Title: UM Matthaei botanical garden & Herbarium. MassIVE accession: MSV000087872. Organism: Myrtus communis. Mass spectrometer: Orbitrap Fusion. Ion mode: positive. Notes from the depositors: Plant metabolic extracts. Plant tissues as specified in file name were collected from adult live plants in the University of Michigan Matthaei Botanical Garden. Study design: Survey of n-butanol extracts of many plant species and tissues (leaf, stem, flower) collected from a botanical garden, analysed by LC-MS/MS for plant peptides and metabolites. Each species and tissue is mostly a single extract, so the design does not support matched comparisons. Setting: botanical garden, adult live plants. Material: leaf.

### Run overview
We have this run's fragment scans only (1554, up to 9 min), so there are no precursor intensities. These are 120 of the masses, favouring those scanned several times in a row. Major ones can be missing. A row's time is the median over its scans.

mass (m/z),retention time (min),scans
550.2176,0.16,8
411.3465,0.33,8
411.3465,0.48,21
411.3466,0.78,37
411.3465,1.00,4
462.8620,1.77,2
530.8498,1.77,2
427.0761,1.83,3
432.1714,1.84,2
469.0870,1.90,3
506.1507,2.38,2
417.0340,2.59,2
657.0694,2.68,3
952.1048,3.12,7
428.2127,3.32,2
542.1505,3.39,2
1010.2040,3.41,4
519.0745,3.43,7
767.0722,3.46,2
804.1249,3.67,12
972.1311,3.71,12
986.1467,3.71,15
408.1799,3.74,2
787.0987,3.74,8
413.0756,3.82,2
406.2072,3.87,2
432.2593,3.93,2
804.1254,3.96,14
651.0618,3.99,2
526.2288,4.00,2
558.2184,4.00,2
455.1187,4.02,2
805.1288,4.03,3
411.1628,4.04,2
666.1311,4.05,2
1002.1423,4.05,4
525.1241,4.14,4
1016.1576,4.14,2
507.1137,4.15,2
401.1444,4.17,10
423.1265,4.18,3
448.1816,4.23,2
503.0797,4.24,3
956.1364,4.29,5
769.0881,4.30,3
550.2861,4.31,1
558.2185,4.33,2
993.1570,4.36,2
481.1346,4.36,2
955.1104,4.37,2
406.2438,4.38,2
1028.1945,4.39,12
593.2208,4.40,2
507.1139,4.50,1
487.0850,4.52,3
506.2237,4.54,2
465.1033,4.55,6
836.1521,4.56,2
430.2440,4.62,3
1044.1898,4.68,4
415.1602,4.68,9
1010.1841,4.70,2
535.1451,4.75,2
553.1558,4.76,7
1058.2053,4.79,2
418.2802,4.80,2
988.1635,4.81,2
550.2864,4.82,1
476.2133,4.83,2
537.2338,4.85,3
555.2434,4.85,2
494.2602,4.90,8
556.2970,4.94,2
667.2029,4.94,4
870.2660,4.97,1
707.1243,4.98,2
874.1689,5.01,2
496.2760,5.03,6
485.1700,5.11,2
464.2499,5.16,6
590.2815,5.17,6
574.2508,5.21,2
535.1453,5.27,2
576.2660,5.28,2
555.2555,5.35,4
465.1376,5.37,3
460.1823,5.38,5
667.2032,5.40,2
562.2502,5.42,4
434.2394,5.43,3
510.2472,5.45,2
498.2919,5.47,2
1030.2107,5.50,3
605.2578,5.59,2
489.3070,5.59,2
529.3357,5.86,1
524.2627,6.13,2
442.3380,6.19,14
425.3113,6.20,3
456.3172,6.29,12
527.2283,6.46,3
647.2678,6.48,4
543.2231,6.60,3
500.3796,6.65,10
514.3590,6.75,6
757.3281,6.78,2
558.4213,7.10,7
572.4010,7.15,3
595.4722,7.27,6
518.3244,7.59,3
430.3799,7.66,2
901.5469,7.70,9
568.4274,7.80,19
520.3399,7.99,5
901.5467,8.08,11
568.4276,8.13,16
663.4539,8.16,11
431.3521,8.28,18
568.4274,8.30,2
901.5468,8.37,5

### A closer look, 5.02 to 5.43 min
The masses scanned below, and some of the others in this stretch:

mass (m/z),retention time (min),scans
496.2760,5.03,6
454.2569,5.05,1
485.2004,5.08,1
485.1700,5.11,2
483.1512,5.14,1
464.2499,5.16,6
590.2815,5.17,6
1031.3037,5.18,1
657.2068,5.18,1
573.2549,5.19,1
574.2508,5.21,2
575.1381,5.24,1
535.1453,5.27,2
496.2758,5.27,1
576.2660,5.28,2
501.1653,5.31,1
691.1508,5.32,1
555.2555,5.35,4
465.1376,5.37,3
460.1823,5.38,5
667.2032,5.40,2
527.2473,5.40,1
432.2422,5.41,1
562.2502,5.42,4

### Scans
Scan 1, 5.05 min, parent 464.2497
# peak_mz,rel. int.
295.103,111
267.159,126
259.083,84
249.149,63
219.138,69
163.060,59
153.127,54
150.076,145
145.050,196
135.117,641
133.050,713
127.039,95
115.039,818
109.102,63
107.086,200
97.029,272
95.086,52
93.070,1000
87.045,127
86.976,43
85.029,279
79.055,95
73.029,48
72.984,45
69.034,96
C21H38NO10+; most likely C21H34O10 as [M+NH4]+. No structure assigned.
Peak assignments:
  69.034: C4H5O+
  73.029: C3H5O2+
  79.055: C6H7+
  85.029: C4H5O2+
  87.045: C4H7O2+
  93.070: C7H9+
  95.086: C7H11+
  97.029: C5H5O2+
  107.086: C8H11+
  109.102: C8H13+
  115.039: C5H7O3+
  127.039: C6H7O3+
  133.050: C5H9O4+
  135.117: C10H15+
  145.050: C6H9O4+
  150.076: C5H12NO4+
  153.127: C10H17O+
  163.060: C6H11O5+
  219.138: C14H19O2+
  249.149: C15H21O3+
  259.083: C11H15O7+
  267.159: C15H23O4+
  295.103: C11H19O9+
Chance of each structure for C21H34O10 [M+NH4]+:
  CC1(C)C2CC=C(COC3OC(COC4OCC(O)(CO)C4O)C(O)C(O)C3O)C1C2: 0.07
  CC1(C)C2CC=C(COC3OC(COC4OC(CO)C(O)C4O)C(O)C(O)C3O)C1C2: 0.06
  CC1(C)C2C=C(COC3OC(COC4OCC(O)(CO)C4O)C(O)C(O)C3O)CC1C2: 0.06
  CC1(C)C2CC=C(COC3OC(COC4OCC(O)C(O)C4O)C(O)C(O)C3O)C1C2: 0.05
  none of these: 0.76

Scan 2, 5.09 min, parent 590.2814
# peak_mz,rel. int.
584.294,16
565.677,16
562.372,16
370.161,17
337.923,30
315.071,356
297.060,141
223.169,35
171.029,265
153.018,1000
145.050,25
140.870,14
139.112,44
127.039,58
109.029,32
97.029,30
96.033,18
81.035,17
C27H44NO13+; most likely C27H40O13 as [M+NH4]+. No structure assigned.
Peak assignments:
  127.039: C6H7O3+
  139.112: C9H15O+
  153.018: C7H5O4+
  171.029: C7H7O5+
  297.060: C13H13O8+
  315.071: C13H15O9+

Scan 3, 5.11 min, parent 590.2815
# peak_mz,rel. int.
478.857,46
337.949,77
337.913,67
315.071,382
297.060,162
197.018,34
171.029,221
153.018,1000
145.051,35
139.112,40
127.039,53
C27H44NO13+; most likely C27H40O13 as [M+NH4]+. No structure assigned.
Peak assignments:
  127.039: C6H7O3+
  153.018: C7H5O4+
  171.029: C7H7O5+
  297.060: C13H13O8+
  315.071: C13H15O9+

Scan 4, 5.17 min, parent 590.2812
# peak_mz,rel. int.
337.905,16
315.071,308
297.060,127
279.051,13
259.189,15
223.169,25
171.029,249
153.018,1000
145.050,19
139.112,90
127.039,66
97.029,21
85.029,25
C27H44NO13+; most likely C27H40O13 as [M+NH4]+. No structure assigned.
Peak assignments:
  127.039: C6H7O3+
  139.112: C9H15O+
  153.018: C7H5O4+
  171.029: C7H7O5+
  297.060: C13H13O8+
  315.071: C13H15O9+

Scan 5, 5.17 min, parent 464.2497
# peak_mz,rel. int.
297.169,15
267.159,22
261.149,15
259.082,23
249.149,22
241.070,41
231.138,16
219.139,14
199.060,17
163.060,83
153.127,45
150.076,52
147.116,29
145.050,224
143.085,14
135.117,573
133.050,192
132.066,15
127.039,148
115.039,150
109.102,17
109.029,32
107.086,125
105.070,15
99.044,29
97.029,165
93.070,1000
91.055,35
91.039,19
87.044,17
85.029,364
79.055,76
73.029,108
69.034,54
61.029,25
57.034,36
CC1(C)C2CC=C(COC3OC(COC4OCC(O)(CO)C4O)C(O)C(O)C3O)C1C2 or a close isomer (C21H34O10, [M+NH4]+).
Peak assignments:
  69.034: C4H5O+
  73.029: C3H5O2+
  79.055: C6H7+
  85.029: C4H5O2+
  93.070: C7H9+
  97.029: C5H5O2+
  107.086: C8H11+
  115.039: C5H7O3+
  127.039: C6H7O3+
  133.050: C5H9O4+
  135.117: C10H15+
  145.050: C6H9O4+
  150.076: C5H12NO4+
  153.127: C10H17O+
  163.060: C6H11O5+
  241.070: C11H13O6+
Chance of each structure for C21H34O10 [M+NH4]+:
  CC1(C)C2CC=C(COC3OC(COC4OC(CO)C(O)C4O)C(O)C(O)C3O)C1C2: 0.09
  CC1(C)C2CC=C(COC3OC(COC4OCC(O)(CO)C4O)C(O)C(O)C3O)C1C2: 0.09
  CC1(C)C2C=C(COC3OC(COC4OCC(O)(CO)C4O)C(O)C(O)C3O)CC1C2: 0.08
  CC1(C)C2CC=C(COC3OC(COC4OCC(O)C(O)C4O)C(O)C(O)C3O)C1C2: 0.05
  none of these: 0.69

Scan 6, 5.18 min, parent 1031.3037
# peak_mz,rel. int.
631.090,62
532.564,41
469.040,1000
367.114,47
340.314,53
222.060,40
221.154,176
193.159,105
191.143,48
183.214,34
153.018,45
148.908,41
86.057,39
Ion formula probably C48H55O25+. Another ion of the same compound would help confirm this.
Peak assignments:
  153.018: C7H5O4+
  191.143: C13H19O+
  193.159: C13H21O+
  221.154: C14H21O2+
  469.040: C22H13O12+

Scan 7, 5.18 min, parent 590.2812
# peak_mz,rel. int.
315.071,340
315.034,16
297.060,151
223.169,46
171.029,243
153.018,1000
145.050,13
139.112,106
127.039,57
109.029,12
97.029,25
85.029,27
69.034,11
C27H44NO13+; most likely C27H40O13 as [M+NH4]+. No structure assigned.
Peak assignments:
  127.039: C6H7O3+
  139.112: C9H15O+
  153.018: C7H5O4+
  171.029: C7H7O5+
  223.169: C14H23O2+
  297.060: C13H13O8+
  315.071: C13H15O9+

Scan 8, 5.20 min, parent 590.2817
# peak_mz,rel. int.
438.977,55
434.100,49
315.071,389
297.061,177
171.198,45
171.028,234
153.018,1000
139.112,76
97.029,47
C27H44NO13+; most likely C27H40O13 as [M+NH4]+. No structure assigned.
Peak assignments:
  97.029: C5H5O2+
  139.112: C9H15O+
  153.018: C7H5O4+
  171.028: C7H7O5+
  297.061: C13H13O8+
  315.071: C13H15O9+

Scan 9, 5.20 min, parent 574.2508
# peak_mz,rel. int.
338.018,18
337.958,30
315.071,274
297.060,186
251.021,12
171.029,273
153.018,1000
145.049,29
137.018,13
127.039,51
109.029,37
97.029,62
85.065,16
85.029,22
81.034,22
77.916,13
C26H40NO13+; most likely C26H36O13 as [M+NH4]+. No structure assigned.
Peak assignments:
  97.029: C5H5O2+
  127.039: C6H7O3+
  153.018: C7H5O4+
  171.029: C7H7O5+
  297.060: C13H13O8+
  315.071: C13H15O9+

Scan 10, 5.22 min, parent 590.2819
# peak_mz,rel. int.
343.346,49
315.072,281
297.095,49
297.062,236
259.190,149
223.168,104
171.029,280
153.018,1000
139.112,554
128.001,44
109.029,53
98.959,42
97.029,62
C27H44NO13+; most likely C27H40O13 as [M+NH4]+. No structure assigned.
Peak assignments:
  97.029: C5H5O2+
  109.029: C6H5O2+
  139.112: C9H15O+
  153.018: C7H5O4+
  171.029: C7H7O5+
  259.190: C14H27O4+
  297.062: C13H13O8+
  315.072: C13H15O9+

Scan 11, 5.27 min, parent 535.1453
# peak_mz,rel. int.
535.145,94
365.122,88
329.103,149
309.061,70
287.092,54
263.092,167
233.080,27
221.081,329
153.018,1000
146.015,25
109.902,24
C25H27O13+; most likely C25H26O13 as [M+H]+. No structure assigned.
Peak assignments:
  153.018: C7H5O4+
  221.081: C12H13O4+
  263.092: C14H15O5+
  287.092: C16H15O5+
  309.061: C14H13O8+
  329.103: C18H17O6+
  535.145: C25H27O13+ precursor

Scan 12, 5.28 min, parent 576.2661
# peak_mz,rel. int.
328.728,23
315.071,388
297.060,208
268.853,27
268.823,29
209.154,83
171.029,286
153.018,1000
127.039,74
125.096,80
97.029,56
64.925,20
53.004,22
C26H42NO13+; most likely C26H38O13 as [M+NH4]+. No structure assigned.
Peak assignments:
  97.029: C5H5O2+
  125.096: C8H13O+
  127.039: C6H7O3+
  153.018: C7H5O4+
  171.029: C7H7O5+
  209.154: C13H21O2+
  297.060: C13H13O8+
  315.071: C13H15O9+
Chance of each structure for C26H38O13 [M+NH4]+:
  CC(C=CC1(O)C(C)(C)CC(O)CC1(C)O)OC1OC(COC(=O)c2cc(O)c(O)c(O)c2)C(O)C(O)C1O: 0.13
  none of these: 0.87

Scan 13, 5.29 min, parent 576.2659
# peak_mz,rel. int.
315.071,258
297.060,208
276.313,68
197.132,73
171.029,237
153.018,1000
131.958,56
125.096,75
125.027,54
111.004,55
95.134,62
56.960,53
C26H42NO13+; most likely C26H38O13 as [M+NH4]+. No structure assigned.
Peak assignments:
  125.096: C8H13O+
  153.018: C7H5O4+
  171.029: C7H7O5+
  297.060: C13H13O8+
  315.071: C13H15O9+
Chance of each structure for C26H38O13 [M+NH4]+:
  CC(C=CC1(O)C(C)(C)CC(O)CC1(C)O)OC1OC(COC(=O)c2cc(O)c(O)c(O)c2)C(O)C(O)C1O: 0.13
  none of these: 0.87

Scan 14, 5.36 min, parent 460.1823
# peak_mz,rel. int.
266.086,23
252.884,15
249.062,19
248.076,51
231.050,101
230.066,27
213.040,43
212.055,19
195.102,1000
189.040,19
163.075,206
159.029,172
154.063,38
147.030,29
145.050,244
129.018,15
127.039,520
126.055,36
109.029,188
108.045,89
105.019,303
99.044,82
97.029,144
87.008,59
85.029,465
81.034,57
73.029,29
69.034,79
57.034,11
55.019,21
C20H30NO11+; most likely C20H26O11 as [M+NH4]+. No structure assigned.
Peak assignments:
  69.034: C4H5O+
  81.034: C5H5O+
  85.029: C4H5O2+
  87.008: C3H3O3+
  97.029: C5H5O2+
  99.044: C5H7O2+
  105.019: C3H5O4+
  109.029: C6H5O2+
  127.039: C6H7O3+
  145.050: C6H9O4+
  159.029: C6H7O5+
  163.075: C10H11O2+
  195.102: C11H15O3+
  213.040: C9H9O6+
  231.050: C9H11O7+
  248.076: C9H14NO7+
Chance of each structure for C20H26O11 [M+NH4]+:
  C=CCc1cc(OC)c(OC2OC(COC(=O)CC(=O)O)C(O)C(O)C2O)c(OC)c1 (in silico): 0.11
  none of these: 0.89

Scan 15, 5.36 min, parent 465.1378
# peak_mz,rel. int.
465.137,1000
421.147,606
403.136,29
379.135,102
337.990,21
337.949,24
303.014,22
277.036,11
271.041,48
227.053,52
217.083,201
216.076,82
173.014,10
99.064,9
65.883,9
Elutes with scan 14, and the two masses fit one molecule, C20H26O11, as [M+NH4]+ there and [M+Na]+ here. So this ion is probably C20H26NaO11+.
Peak assignments:
  216.076: C11H13NaO3+•
  217.083: C11H14NaO3+
  227.053: C8H12NaO6+
  403.136: C19H24NaO8+
  421.147: C19H26NaO9+
  465.137: C20H26NaO11+ precursor
Chance of each structure for C20H26O11 [M+Na]+:
  CC=Cc1cc(OC)c(OC2OC(COC(=O)CC(=O)O)C(O)C(O)C2O)c(OC)c1 (in silico): 0.18
  none of these: 0.82

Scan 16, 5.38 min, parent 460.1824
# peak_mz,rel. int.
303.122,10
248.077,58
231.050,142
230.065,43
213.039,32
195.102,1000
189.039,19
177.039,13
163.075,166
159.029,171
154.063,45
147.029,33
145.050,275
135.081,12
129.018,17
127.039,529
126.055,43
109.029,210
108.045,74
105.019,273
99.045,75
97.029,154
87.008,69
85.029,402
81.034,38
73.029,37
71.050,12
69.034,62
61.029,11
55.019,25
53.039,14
C20H30NO11+; most likely C20H26O11 as [M+NH4]+. No structure assigned.
Peak assignments:
  69.034: C4H5O+
  85.029: C4H5O2+
  87.008: C3H3O3+
  97.029: C5H5O2+
  99.045: C5H7O2+
  105.019: C3H5O4+
  109.029: C6H5O2+
  127.039: C6H7O3+
  145.050: C6H9O4+
  159.029: C6H7O5+
  163.075: C10H11O2+
  195.102: C11H15O3+
  230.065: C9H12NO6+
  231.050: C9H11O7+
  248.077: C9H14NO7+
Chance of each structure for C20H26O11 [M+NH4]+:
  C=CCc1cc(OC)c(OC2OC(COC(=O)CC(=O)O)C(O)C(O)C2O)c(OC)c1 (in silico): 0.11
  none of these: 0.89

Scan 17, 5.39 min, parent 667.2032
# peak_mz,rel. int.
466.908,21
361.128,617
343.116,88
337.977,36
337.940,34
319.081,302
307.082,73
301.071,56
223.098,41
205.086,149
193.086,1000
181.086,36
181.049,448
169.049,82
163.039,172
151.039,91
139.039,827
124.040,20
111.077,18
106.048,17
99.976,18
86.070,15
C34H35O14+; most likely C34H34O14 as [M+H]+. No structure assigned.
Peak assignments:
  139.039: C7H7O3+
  151.039: C8H7O3+
  163.039: C9H7O3+
  169.049: C8H9O4+
  181.049: C9H9O4+
  193.086: C11H13O3+
  205.086: C12H13O3+
  301.071: C16H13O6+
  307.082: C15H15O7+
  319.081: C16H15O7+
  361.128: C19H21O7+

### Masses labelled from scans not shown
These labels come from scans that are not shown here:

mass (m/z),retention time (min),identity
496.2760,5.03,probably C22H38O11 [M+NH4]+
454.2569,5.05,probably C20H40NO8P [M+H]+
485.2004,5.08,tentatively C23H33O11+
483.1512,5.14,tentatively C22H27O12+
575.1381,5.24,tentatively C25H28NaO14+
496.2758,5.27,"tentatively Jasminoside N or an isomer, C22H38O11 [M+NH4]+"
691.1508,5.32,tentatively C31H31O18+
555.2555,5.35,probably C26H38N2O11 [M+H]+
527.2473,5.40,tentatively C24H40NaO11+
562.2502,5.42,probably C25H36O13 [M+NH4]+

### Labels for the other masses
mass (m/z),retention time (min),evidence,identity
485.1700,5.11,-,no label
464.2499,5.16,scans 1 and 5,"CC1(C)C2CC=C(COC3OC(COC4OCC(O)(CO)C4O)C(O)C(O)C3O)C1C2 or an isomer, C21H34O10 [M+NH4]+"
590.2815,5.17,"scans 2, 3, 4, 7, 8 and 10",probably C27H40O13 [M+NH4]+
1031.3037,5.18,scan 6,tentatively C48H55O25+
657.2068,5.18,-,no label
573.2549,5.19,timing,probably [M+H]+ of the molecule that gives 590.2815 (C27H40O13)
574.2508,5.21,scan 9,probably C26H36O13 [M+NH4]+
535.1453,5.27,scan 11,probably C25H26O13 [M+H]+
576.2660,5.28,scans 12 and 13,probably C26H38O13 [M+NH4]+
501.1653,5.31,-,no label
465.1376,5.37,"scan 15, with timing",probably [M+Na]+ of the molecule that gives 460.1823 (C20H26O11)
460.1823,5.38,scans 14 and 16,probably C20H26O11 [M+NH4]+
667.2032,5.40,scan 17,probably C34H34O14 [M+H]+
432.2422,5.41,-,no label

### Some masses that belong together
- At 5.17 min, 2 masses probably come from one molecule, C27H40O13: 590.2815 [M+NH4]+ and 573.2549 [M+H]+.
- At 5.38 min, 2 masses probably come from one molecule, C20H26O11: 460.1823 [M+NH4]+ and 465.1376 [M+Na]+.